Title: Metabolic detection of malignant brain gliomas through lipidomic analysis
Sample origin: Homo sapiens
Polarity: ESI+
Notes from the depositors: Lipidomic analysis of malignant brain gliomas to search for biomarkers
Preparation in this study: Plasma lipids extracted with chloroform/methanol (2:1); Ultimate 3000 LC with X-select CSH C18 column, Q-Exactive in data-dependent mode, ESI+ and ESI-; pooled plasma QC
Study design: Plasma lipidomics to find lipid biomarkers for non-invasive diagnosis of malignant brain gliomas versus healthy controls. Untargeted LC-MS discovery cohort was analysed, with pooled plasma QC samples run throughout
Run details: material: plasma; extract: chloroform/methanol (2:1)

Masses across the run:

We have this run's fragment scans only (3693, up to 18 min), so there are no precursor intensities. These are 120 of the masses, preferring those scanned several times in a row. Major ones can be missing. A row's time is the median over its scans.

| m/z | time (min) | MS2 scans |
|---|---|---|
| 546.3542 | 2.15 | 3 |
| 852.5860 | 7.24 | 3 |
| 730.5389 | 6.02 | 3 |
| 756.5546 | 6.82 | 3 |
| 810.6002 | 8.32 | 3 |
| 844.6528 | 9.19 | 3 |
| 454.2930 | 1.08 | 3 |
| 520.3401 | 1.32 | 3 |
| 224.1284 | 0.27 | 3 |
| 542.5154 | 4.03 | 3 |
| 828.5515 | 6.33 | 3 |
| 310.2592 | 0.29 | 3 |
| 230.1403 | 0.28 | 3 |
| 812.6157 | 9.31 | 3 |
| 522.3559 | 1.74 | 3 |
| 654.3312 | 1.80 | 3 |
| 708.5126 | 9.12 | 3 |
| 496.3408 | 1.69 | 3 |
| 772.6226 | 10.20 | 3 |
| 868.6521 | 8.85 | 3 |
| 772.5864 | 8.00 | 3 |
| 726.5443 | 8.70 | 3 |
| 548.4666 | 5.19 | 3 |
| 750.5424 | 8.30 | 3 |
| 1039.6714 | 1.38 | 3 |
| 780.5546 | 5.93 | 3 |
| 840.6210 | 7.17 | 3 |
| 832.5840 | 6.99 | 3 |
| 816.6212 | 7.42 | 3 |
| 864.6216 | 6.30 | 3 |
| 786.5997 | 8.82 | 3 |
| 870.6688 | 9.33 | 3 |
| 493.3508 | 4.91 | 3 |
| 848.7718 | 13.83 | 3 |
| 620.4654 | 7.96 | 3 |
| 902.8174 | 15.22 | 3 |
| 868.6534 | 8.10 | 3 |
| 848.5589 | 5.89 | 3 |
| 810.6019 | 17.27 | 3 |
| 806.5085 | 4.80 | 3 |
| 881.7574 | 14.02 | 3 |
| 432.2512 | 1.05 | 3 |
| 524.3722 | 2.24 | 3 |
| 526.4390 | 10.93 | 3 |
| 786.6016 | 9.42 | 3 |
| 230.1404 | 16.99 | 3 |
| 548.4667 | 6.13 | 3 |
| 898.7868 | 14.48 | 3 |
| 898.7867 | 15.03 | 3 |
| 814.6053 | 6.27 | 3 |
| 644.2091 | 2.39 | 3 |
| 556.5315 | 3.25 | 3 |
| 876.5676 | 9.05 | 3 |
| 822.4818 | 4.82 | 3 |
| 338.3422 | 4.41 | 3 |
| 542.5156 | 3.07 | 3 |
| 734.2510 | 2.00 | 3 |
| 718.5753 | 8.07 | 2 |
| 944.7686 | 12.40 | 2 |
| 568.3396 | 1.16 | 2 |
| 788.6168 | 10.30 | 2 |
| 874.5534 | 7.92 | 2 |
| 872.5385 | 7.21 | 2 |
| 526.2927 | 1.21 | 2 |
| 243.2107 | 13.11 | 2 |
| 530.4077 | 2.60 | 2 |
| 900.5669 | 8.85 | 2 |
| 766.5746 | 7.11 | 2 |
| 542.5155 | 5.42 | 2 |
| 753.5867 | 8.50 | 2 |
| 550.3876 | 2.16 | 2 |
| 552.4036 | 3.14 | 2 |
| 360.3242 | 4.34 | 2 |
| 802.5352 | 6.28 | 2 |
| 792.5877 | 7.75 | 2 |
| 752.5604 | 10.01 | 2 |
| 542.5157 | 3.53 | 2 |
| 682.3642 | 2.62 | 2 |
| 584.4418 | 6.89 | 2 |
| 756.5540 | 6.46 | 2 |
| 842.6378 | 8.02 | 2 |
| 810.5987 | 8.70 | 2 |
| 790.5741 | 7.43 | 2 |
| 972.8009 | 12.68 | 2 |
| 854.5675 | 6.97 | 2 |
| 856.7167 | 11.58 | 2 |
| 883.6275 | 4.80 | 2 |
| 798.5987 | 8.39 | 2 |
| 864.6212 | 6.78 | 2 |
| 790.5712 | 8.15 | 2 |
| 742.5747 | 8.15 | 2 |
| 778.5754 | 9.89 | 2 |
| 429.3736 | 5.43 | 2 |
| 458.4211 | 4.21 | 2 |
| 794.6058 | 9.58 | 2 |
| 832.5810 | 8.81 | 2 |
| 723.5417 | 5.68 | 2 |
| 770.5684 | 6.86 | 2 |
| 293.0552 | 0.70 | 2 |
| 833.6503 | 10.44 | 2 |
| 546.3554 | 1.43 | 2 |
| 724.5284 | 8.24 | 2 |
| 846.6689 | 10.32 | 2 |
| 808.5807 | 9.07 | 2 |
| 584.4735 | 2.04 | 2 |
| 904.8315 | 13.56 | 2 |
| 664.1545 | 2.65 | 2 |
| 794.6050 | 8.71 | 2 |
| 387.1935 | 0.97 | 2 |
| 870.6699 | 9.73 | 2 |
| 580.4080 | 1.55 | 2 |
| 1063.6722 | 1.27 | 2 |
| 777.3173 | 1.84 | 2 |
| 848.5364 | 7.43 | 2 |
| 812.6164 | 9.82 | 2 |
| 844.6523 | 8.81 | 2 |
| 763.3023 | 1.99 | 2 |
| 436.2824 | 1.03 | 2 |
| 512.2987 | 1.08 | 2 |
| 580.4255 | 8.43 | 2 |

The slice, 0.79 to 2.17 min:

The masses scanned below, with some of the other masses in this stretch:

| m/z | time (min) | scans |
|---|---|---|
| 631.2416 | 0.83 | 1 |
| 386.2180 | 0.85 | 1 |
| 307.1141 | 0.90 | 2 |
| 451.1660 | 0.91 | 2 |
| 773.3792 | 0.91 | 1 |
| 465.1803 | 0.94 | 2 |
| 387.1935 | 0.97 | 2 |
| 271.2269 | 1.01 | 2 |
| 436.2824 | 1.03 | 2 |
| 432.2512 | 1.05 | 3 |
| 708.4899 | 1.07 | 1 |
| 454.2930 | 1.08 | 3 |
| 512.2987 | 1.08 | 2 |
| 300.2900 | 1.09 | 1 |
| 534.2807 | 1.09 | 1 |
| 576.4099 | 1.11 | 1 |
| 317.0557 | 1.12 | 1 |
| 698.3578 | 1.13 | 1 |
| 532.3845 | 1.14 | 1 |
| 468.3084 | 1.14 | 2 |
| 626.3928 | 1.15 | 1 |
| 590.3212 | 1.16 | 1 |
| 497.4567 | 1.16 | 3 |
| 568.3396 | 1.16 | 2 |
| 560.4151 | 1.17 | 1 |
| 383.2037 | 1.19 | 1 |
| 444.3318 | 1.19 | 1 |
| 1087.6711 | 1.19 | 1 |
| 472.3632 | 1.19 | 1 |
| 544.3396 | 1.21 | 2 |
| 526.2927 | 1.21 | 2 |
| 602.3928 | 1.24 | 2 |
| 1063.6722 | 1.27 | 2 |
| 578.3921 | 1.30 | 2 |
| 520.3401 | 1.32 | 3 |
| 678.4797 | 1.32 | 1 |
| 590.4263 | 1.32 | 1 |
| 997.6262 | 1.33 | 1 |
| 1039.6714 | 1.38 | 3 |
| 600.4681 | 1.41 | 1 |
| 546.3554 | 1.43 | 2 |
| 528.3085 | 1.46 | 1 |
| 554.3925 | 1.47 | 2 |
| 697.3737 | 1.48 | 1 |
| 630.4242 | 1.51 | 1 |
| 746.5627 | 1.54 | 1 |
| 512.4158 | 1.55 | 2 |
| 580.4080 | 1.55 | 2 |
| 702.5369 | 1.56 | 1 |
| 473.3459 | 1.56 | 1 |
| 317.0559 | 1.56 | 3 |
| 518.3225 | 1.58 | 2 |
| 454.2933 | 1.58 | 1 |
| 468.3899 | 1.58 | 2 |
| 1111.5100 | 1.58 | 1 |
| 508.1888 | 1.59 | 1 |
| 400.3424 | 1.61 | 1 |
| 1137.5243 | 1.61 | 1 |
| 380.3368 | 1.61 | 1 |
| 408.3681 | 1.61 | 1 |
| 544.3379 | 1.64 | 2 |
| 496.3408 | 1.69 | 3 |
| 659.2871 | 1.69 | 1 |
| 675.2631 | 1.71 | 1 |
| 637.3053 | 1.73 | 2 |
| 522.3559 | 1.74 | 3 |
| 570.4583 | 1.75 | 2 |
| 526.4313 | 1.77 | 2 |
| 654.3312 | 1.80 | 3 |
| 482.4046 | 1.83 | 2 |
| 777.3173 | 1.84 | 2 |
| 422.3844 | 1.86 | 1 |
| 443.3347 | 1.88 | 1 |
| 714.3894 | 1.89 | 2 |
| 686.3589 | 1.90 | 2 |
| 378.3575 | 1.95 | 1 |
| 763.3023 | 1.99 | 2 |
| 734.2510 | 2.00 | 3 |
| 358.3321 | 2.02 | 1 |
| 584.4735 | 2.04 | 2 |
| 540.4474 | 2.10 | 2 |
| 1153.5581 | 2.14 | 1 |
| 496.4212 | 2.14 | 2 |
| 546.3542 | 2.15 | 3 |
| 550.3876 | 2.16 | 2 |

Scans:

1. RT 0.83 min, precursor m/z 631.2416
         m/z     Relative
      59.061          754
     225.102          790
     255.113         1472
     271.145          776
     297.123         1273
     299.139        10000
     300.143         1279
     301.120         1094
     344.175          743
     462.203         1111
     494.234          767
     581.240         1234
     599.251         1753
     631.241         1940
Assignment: Likely formula C33H34N4O9 ([M+H]+, ion C33H35N4O9+). Likely class: Tetrapyrroles and derivatives.
Fragment ions: m/z 631.241 C33H35N4O9+ precursor; m/z 494.234 C32H32NO4+; m/z 462.203 C26H28N3O5+; m/z 301.120 C16H17N2O4+; m/z 299.139 C17H19N2O3+; m/z 297.123 C17H17N2O3+; m/z 271.145 C16H19N2O2+; m/z 255.113 C15H15N2O2+; m/z 59.061 C2H7N2+

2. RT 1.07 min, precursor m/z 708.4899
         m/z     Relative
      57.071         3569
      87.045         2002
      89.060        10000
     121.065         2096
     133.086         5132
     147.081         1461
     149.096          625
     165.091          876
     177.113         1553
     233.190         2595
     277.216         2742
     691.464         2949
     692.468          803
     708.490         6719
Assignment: Tentatively Octoxynol-11, CC(C)(C)CC(C)(C)c1ccc(OCCOCCOCCOCCOCCOCCOCCOCCOCCOCCOCCO)cc1 (C36H66O12, [M+NH4]+). Likely class: Benzene and substituted derivatives.
Chance of each structure for C36H66O12 [M+NH4]+: Octoxynol-11, CC(C)(C)CC(C)(C)c1ccc(OCCOCCOCCOCCOCCOCCOCCOCCOCCOCCOCCO)cc1: 64%; CCCCCCCCc1ccc(OCCOCCOCCOCCOCCOCCOCCOCCOCCOCCOCCO)cc1: 3%; none of these: 33%
Fragment ions: m/z 708.490 C36H70NO12+ precursor; m/z 691.464 C36H67O12+; m/z 277.216 C18H29O2+; m/z 233.190 C16H25O+; m/z 177.113 C8H17O4+; m/z 165.091 C10H13O2+; m/z 149.096 C10H13O+; m/z 147.081 C10H11O+; m/z 133.086 C6H13O3+; m/z 121.065 C8H9O+; m/z 89.060 C4H9O2+; m/z 87.045 C4H7O2+; m/z 57.071 C4H9+

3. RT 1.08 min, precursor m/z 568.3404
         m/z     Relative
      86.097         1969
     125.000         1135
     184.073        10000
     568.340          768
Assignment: Level 3: LPC 22:6 | C30H50NO7P | [M+H]+.
Fragment ions: m/z 568.340 C30H51NO7P+ precursor; m/z 184.073 C5H15NO4P+; m/z 125.000 C2H6O4P+; m/z 86.097 C5H12N+

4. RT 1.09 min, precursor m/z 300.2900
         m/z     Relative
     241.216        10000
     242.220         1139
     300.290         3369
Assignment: Likely formula C18H38NO2 ([M]+, ion C18H38NO2+).
Chance of each structure for C18H38NO2 [M]+: trimethyl(2-tridecanoyloxyethyl)azanium, CCCCCCCCCCCCC(=O)OCC[N+](C)(C)C (in silico): 20%; none of these: 80%
Fragment ions: m/z 300.290 C18H38NO2+ precursor; m/z 241.216 C15H29O2+

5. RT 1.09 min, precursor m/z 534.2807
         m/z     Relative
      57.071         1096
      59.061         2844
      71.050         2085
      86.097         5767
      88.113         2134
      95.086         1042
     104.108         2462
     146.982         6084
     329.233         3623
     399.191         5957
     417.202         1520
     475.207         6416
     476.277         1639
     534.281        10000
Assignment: Tentatively the lipid PC 15:0;O (C23H46NO9P, [M+Na]+).
Fragment ions: m/z 534.281 C23H46NNaO9P+ precursor; m/z 475.207 C20H37NaO9P+; m/z 417.202 C18H35NaO7P+; m/z 399.191 C18H33NaO6P+; m/z 146.982 C2H5NaO4P+; m/z 104.108 C5H14NO+; m/z 95.086 C7H11+; m/z 88.113 C5H14N+; m/z 86.097 C5H12N+; m/z 71.050 C4H7O+; m/z 57.071 C4H9+

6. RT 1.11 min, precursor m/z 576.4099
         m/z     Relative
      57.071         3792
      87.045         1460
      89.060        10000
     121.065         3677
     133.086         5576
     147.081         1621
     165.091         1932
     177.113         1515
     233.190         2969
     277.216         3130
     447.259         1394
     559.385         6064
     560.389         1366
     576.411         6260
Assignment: Tentatively Anapoe-X-114, CC(C)(C)CC(C)(C)c1ccc(OCCOCCOCCOCCOCCOCCOCCOCCO)cc1 (C30H54O9, [M+NH4]+).
Chance of each structure for C30H54O9 [M+NH4]+: Anapoe-X-114, CC(C)(C)CC(C)(C)c1ccc(OCCOCCOCCOCCOCCOCCOCCOCCO)cc1: 53%; CCCCCCCCc1ccc(OCCOCCOCCOCCOCCOCCOCCOCCO)cc1: 11%; none of these: 36%
Fragment ions: m/z 576.411 C30H58NO9+ precursor; m/z 559.385 C30H55O9+; m/z 447.259 C22H39O9+; m/z 277.216 C18H29O2+; m/z 233.190 C16H25O+; m/z 177.113 C8H17O4+; m/z 165.091 C10H13O2+; m/z 147.081 C10H11O+; m/z 133.086 C6H13O3+; m/z 121.065 C8H9O+; m/z 89.060 C4H9O2+; m/z 87.045 C4H7O2+; m/z 57.071 C4H9+

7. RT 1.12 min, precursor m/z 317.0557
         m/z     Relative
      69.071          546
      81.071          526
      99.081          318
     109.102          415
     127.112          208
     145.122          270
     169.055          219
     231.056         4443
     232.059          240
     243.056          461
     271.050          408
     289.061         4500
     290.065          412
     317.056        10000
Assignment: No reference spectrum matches. Tentative formulas, best first: C10H13N4O6S+ 0.56; C9H19O8P2+ 0.42. If right, neutral C10H12N4O6S, [M+H]+. If C10H13N4O6S+: assigned product ions: 289.061 C9H13N4O5S+, 271.050 C9H11N4O4S+, 243.056 C8H11N4O3S+, 231.056 C7H11N4O3S+, 169.055 C6H9N4S+, 109.102 C8H13+, 99.081 C6H11O+, 81.071 C6H9+, 69.071 C5H9+. Neutral losses: CO to 289.061, C2H2O3 to 243.056, C3H2O3 to 231.056.

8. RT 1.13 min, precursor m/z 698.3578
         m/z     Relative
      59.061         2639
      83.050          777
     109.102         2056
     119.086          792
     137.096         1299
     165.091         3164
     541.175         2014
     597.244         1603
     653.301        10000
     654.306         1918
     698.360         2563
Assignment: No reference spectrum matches. Formula: undetermined. Neutral losses: C2H7N to 653.301. By mass alone: 119.086 C9H11+, 109.102 C8H13+, 83.050 C5H7O+, 59.061 C2H7N2+.

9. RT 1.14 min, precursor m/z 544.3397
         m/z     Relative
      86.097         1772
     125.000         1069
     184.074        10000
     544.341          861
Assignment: [M+H]+ of LPC 20:4, C28H50NO7P (rule-based lipid annotation).
Fragment ions: m/z 544.341 C28H51NO7P+ precursor; m/z 184.074 C5H15NO4P+; m/z 125.000 C2H6O4P+; m/z 86.097 C5H12N+

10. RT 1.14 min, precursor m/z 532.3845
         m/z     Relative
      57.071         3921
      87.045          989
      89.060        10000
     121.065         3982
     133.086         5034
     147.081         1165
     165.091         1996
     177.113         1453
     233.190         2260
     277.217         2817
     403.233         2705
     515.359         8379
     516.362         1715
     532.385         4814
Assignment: [M+NH4]+ of C28H50O8, probably CC(C)(C)CC(C)(C)c1ccc(OCCOCCOCCOCCOCCOCCOCCO)cc1. Likely class: Benzene and substituted derivatives.
Chance of each structure for C28H50O8 [M+NH4]+: CC(C)(C)CC(C)(C)c1ccc(OCCOCCOCCOCCOCCOCCOCCO)cc1: 74%; none of these: 26%
Fragment ions: m/z 532.385 C28H54NO8+ precursor; m/z 515.359 C28H51O8+; m/z 403.233 C20H35O8+; m/z 277.217 C18H29O2+; m/z 233.190 C16H25O+; m/z 165.091 C10H13O2+; m/z 147.081 C10H11O+; m/z 121.065 C8H9O+; m/z 87.045 C4H7O2+; m/z 57.071 C4H9+

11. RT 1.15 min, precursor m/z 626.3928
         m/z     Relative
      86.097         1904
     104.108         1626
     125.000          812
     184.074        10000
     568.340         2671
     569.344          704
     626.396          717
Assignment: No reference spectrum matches. Formula: undetermined. By mass alone: 104.108 C5H14NO+, 86.097 C5H12N+.

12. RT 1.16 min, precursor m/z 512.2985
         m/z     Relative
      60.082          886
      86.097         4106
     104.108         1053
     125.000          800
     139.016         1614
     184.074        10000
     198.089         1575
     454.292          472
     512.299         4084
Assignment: Comes out with scan 5, and the two masses fit one molecule, C23H46NO9P, as [M+Na]+ there and [M+H]+ here. Tentatively the lipid PC 15:0;O (C23H46NO9P, [M+H]+).
Fragment ions: m/z 512.299 C23H47NO9P+ precursor; m/z 454.292 C21H45NO7P+; m/z 198.089 C6H17NO4P+; m/z 184.074 C5H15NO4P+; m/z 139.016 C3H8O4P+; m/z 125.000 C2H6O4P+; m/z 104.108 C5H14NO+; m/z 86.097 C5H12N+; m/z 60.082 C3H10N+

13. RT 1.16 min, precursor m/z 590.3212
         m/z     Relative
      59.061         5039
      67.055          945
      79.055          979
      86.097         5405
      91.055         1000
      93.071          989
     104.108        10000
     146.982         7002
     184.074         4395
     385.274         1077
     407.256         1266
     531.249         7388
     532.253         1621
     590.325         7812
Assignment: Comes out with scan 3, and together they fit one molecule, C30H50NO7P, as [M+H]+ there and [M+Na]+ here. Tentatively the lipid LPC 22:6 (C30H50NO7P, [M+Na]+).
Fragment ions: m/z 590.325 C30H50NNaO7P+ precursor; m/z 531.249 C27H41NaO7P+; m/z 146.982 C2H5NaO4P+; m/z 104.108 C5H14NO+; m/z 93.071 C7H9+; m/z 91.055 C7H7+; m/z 86.097 C5H12N+; m/z 79.055 C6H7+; m/z 67.055 C5H7+

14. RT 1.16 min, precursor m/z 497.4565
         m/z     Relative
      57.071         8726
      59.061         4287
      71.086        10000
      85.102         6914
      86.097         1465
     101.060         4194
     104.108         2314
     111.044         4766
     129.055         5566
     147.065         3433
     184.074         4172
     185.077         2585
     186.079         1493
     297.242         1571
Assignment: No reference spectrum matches. Formula: undetermined. By mass alone: 104.108 C5H14NO+, 101.060 C5H9O2+, 86.097 C5H12N+, 85.102 C6H13+, 71.086 C5H11+, 59.061 C2H7N2+, 57.071 C4H9+.

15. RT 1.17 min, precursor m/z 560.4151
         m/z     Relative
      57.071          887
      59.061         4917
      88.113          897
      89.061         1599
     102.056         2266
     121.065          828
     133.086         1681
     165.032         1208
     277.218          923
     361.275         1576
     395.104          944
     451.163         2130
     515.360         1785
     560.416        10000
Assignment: Best ion formula, uncertain: C30H58NO8+.
Fragment ions: m/z 560.416 C30H58NO8+ precursor; m/z 515.360 C28H51O8+; m/z 277.218 C18H29O2+; m/z 121.065 C8H9O+; m/z 57.071 C4H9+

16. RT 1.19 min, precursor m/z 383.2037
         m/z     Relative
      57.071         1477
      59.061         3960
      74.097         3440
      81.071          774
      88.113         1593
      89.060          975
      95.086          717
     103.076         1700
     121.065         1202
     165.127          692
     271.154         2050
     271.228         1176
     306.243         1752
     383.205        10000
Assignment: Best ion formula, uncertain: C18H32NaO7+. This ion alone may not settle the call.
Fragment ions: m/z 383.205 C18H32NaO7+ precursor; m/z 271.228 C16H31O3+; m/z 165.127 C11H17O+; m/z 121.065 C8H9O+; m/z 103.076 C5H11O2+; m/z 95.086 C7H11+; m/z 89.060 C4H9O2+; m/z 81.071 C6H9+; m/z 57.071 C4H9+

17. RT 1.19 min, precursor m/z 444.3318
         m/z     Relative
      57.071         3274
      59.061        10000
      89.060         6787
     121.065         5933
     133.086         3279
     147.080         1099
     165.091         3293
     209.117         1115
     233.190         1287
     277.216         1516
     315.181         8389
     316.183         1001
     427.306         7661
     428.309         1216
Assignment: The ion is C24H46NO6+. Likely class: Benzene and substituted derivatives.
Fragment ions: m/z 427.306 C24H43O6+; m/z 315.181 C16H27O6+; m/z 233.190 C16H25O+; m/z 209.117 C12H17O3+; m/z 165.091 C10H13O2+; m/z 147.080 C10H11O+; m/z 121.065 C8H9O+; m/z 57.071 C4H9+

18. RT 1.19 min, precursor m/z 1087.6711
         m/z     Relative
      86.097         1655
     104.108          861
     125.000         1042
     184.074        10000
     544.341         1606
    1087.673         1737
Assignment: Appears at about the same time as scan 9, and the two masses fit one molecule, C28H50NO7P, as [M+H]+ there and [2M+H]+ here. That would make the ion C56H101N2O14P2+.
Fragment ions: m/z 1087.673 C56H101N2O14P2+ precursor; m/z 184.074 C5H15NO4P+; m/z 125.000 C2H6O4P+; m/z 104.108 C5H14NO+; m/z 86.097 C5H12N+

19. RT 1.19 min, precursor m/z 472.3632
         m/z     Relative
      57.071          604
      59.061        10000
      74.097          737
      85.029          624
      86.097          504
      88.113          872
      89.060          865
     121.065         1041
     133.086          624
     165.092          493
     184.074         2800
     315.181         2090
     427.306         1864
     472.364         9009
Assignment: Best ion formula, uncertain: C26H50NO6+.

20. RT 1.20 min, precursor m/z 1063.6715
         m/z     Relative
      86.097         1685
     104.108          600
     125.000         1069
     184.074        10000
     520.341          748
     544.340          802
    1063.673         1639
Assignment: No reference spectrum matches. Formula: undetermined. By mass alone: 104.108 C5H14NO+, 86.097 C5H12N+.

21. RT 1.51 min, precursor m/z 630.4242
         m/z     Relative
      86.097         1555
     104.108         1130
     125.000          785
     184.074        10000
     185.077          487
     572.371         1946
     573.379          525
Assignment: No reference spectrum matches. Formula: undetermined. By mass alone: 104.108 C5H14NO+, 86.097 C5H12N+.

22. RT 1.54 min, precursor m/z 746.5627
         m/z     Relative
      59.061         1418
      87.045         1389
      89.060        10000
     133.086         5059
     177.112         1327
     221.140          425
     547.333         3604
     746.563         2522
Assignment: Best ion formula, uncertain: C37H80NO13+. Likely class: Organooxygen compounds.
Chance of each structure for C37H76O13 [M+NH4]+: CCCCCCCCCCCCCOCCOCCOCCOCCOCCOCCOCCOCCOCCOCCOCCOCCO: 16%; CCCCCCCCCCCC(C)OCCOCCOCCOCCOCCOCCOCCOCCOCCOCCOCCOCCO (in silico): 6%; none of these: 78%
Fragment ions: m/z 746.563 C37H80NO13+ precursor; m/z 547.333 C24H51O13+; m/z 221.140 C10H21O5+; m/z 177.112 C8H17O4+; m/z 133.086 C6H13O3+; m/z 89.060 C4H9O2+; m/z 87.045 C4H7O2+

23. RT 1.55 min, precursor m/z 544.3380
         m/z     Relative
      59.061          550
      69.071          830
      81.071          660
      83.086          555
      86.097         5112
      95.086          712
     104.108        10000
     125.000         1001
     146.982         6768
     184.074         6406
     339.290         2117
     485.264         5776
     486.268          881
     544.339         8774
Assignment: Best ion formula, uncertain: C26H52NNaO7P+. Likely class: Glycerophospholipids.
Fragment ions: m/z 544.339 C26H52NNaO7P+ precursor; m/z 485.264 C23H43NaO7P+; m/z 146.982 C2H5NaO4P+; m/z 104.108 C5H14NO+; m/z 95.086 C7H11+; m/z 86.097 C5H12N+; m/z 83.086 C6H11+; m/z 81.071 C6H9+; m/z 69.071 C5H9+

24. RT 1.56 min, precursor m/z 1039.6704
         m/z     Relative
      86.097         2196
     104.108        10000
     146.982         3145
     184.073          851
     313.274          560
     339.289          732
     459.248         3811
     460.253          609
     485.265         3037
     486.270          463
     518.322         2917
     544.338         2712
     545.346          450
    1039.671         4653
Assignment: Likely the lipid LPC 18:2 (C26H50NO7P, [2M+H]+). This ion alone may not settle the call.
Fragment ions: m/z 1039.671 C52H101N2O14P2+ precursor; m/z 339.289 C21H39O3+; m/z 313.274 C19H37O3+; m/z 184.073 C5H15NO4P+; m/z 104.108 C5H14NO+; m/z 86.097 C5H12N+

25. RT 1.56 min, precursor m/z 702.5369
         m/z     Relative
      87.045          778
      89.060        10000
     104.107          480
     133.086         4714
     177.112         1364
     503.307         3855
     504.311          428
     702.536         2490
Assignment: Likely formula C35H72O12 ([M+NH4]+, ion C35H76NO12+). Likely class: Organooxygen compounds.
Chance of each structure for C35H72O12 [M+NH4]+: CCCCCCCCCCCCCOCCOCCOCCOCCOCCOCCOCCOCCOCCOCCOCCO: 46%; CC(C)CCCCCCCCCCOCCOCCOCCOCCOCCOCCOCCOCCOCCOCCOCCO: 4%; none of these: 50%
Fragment ions: m/z 702.536 C35H76NO12+ precursor; m/z 503.307 C22H47O12+; m/z 177.112 C8H17O4+; m/z 133.086 C6H13O3+; m/z 89.060 C4H9O2+; m/z 87.045 C4H7O2+

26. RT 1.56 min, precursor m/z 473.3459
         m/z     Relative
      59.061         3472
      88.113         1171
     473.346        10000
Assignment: The ion is C24H50NaO7+. This ion alone may not settle the call.

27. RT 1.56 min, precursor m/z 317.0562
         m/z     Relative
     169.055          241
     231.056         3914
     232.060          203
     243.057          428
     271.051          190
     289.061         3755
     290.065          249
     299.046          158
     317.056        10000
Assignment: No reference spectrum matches. Tentative formulas, best first: C9H19O8P2+ 0.28; C10H13N4O6S+ 0.11. Neutral losses: CO to 289.061, C2H2O3 to 243.057, C3H2O3 to 231.056.

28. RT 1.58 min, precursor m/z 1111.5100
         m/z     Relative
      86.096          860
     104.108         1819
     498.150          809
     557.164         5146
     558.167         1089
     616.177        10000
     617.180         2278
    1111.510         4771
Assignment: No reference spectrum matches. Formula: undetermined. By mass alone: 104.108 C5H14NO+, 86.096 C5H12N+.

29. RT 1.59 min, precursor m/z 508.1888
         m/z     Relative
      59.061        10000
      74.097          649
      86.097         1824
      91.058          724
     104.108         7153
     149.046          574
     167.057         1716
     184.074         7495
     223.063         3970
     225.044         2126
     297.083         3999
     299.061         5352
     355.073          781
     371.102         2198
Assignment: Likely siloxane background ion. This scan alone may not settle the call.

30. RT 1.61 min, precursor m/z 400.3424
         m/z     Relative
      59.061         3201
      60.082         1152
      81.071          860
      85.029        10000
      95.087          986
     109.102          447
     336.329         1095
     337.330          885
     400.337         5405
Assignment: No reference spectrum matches. Formula: undetermined. Neutral losses: CH2O2 + H2O to 336.329. By mass alone: 95.087 C7H11+, 85.029 C4H5O2+, 81.071 C6H9+, 60.082 C3H10N+, 59.061 C2H7N2+.

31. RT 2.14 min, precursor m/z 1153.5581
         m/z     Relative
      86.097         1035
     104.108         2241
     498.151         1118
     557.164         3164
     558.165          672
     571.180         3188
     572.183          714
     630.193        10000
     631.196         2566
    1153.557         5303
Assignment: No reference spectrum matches. Formula: undetermined. By mass alone: 104.108 C5H14NO+, 86.097 C5H12N+.

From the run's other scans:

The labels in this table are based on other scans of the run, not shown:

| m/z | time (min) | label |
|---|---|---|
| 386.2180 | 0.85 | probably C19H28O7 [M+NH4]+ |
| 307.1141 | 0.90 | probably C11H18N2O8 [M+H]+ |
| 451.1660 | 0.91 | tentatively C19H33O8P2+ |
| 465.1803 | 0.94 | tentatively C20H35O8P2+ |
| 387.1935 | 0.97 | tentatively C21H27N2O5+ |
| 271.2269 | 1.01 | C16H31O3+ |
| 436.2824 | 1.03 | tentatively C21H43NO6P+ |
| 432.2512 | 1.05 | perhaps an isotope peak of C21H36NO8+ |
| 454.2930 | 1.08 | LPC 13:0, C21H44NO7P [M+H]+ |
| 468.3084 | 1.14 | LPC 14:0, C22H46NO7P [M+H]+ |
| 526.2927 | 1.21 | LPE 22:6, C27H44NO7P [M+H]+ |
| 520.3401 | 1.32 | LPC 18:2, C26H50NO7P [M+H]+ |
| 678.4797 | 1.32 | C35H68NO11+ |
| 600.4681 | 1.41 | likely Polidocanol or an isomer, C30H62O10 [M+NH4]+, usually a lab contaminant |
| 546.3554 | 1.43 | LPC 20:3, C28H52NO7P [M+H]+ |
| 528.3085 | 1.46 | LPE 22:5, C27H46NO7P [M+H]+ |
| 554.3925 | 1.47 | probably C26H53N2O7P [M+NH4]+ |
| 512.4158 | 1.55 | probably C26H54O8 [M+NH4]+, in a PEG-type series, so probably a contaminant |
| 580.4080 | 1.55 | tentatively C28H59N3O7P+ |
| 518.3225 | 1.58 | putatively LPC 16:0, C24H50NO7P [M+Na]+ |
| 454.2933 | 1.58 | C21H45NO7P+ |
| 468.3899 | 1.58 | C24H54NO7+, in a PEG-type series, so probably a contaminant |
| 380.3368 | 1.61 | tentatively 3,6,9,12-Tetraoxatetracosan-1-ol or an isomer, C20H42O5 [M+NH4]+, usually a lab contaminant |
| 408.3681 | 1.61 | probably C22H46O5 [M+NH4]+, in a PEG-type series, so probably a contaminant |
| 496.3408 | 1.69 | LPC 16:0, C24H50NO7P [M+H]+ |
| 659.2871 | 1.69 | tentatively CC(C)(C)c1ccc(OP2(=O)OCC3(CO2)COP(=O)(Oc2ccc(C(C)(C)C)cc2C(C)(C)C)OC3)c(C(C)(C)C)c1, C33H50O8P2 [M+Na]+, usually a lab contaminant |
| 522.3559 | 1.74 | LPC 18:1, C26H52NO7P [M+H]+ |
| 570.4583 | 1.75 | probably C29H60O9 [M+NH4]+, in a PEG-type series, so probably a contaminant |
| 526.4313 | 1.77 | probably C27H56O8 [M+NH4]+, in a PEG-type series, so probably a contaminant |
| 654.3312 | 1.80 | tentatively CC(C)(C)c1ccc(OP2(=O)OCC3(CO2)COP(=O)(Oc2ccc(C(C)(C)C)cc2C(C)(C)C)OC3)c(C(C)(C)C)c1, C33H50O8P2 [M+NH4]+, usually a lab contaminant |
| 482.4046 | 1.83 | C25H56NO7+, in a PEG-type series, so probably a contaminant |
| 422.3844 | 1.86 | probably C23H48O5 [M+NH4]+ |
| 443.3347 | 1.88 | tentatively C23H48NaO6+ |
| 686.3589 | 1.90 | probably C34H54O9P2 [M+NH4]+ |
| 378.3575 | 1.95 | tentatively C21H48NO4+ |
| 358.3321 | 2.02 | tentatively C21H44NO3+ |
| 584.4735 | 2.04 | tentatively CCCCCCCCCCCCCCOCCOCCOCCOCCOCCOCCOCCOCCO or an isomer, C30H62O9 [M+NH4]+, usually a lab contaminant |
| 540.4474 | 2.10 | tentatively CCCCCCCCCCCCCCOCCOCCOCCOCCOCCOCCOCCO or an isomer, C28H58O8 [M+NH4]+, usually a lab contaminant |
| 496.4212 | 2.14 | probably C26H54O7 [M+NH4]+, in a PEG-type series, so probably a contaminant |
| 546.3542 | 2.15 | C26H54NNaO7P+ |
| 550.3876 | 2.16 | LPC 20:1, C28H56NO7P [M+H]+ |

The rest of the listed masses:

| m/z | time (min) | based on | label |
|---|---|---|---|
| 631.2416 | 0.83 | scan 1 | probably C33H34N4O9 [M+H]+ |
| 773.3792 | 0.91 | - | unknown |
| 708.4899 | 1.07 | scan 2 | tentatively Octoxynol-11, C36H66O12 [M+NH4]+, usually a lab contaminant |
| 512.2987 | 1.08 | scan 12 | tentatively PC 15:0;O, C23H46NO9P [M+H]+ |
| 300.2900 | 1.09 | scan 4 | probably C18H38NO2 [M]+ |
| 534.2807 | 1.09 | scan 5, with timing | probably [M+Na]+ of the molecule that gives 512.2987 (tentatively PC 15:0;O) |
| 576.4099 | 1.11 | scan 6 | tentatively Anapoe-X-114, C30H54O9 [M+NH4]+, usually a lab contaminant |
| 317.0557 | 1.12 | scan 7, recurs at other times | unknown (perhaps background, or a peak's tail) |
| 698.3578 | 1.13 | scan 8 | unknown |
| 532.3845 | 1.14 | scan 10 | likely CC(C)(C)CC(C)(C)c1ccc(OCCOCCOCCOCCOCCOCCOCCO)cc1, C28H50O8 [M+NH4]+, usually a lab contaminant |
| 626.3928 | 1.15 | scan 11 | unknown |
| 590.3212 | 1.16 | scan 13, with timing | probably [M+Na]+ of the molecule that gives 568.3396 (LPC 22:6) |
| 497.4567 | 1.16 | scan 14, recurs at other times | unknown (perhaps background, or a peak's tail) |
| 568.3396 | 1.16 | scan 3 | LPC 22:6, C30H50NO7P [M+H]+ |
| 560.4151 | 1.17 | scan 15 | tentatively C30H58NO8+ |
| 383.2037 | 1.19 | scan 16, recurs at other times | tentatively C18H32NaO7+ (perhaps background, or a peak's tail) |
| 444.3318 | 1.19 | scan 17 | C24H46NO6+, in a PEG-type series, so probably a contaminant |
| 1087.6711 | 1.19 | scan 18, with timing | probably [2M+H]+ of the molecule that gives 544.3396 (LPC 20:4) |
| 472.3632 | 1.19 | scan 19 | tentatively C26H50NO6+ |
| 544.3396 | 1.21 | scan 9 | LPC 20:4, C28H50NO7P [M+H]+ |
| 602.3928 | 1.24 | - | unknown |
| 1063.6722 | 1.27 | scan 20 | unknown |
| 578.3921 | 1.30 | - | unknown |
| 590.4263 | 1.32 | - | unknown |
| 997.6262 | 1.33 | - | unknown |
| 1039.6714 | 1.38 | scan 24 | likely LPC 18:2, C26H50NO7P [2M+H]+ |
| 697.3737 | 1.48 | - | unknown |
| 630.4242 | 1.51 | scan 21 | unknown |
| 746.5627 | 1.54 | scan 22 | tentatively C37H80NO13+ |
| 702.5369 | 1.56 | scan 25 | probably C35H72O12 [M+NH4]+ |
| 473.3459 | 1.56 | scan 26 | probably C24H50NaO7+ |
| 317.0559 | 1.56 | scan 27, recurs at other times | unknown (perhaps background, or a peak's tail) |
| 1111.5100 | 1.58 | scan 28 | unknown |
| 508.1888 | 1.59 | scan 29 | probably a siloxane background ion |
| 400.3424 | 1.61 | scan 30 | unknown |
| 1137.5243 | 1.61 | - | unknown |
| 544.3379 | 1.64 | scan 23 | tentatively C26H52NNaO7P+ |
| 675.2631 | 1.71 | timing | probably [M+K]+ of the molecule that gives 659.2871 (C33H50O8P2), usually a lab contaminant |
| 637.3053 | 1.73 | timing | probably [M+H]+ of the molecule that gives 654.3312 (C33H50O8P2), usually a lab contaminant |
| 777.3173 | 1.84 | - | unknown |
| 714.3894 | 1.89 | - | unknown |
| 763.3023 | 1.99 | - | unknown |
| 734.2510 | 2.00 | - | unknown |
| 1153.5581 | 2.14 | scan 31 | unknown |

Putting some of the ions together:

- At 1.08 min, 2 masses probably come from one molecule, tentatively PC 15:0;O (C23H46NO9P): 512.2987 [M+H]+ and 534.2807 [M+Na]+.
- At 1.16 min, 2 masses probably come from one molecule, LPC 22:6 (C30H50NO7P): 568.3396 [M+H]+ and 590.3212 [M+Na]+.
- At 1.21 min, 2 masses probably come from one molecule, LPC 20:4 (C28H50NO7P): 544.3396 [M+H]+ and 1087.6711 [2M+H]+.
- At 1.69 min, 2 masses probably come from one molecule, tentatively CC(C)(C)c1ccc(OP2(=O)OCC3(CO2)COP(=O)(Oc2ccc(C(C)(C)C)cc2C(C)(C)C)OC3)c(C(C)(C)C)c1 (C33H50O8P2), usually a lab contaminant: 659.2871 [M+Na]+ and 675.2631 [M+K]+.
- At 1.80 min, 2 masses probably come from one molecule, tentatively CC(C)(C)c1ccc(OP2(=O)OCC3(CO2)COP(=O)(Oc2ccc(C(C)(C)C)cc2C(C)(C)C)OC3)c(C(C)(C)C)c1 (C33H50O8P2), usually a lab contaminant: 654.3312 [M+NH4]+ and 637.3053 [M+H]+.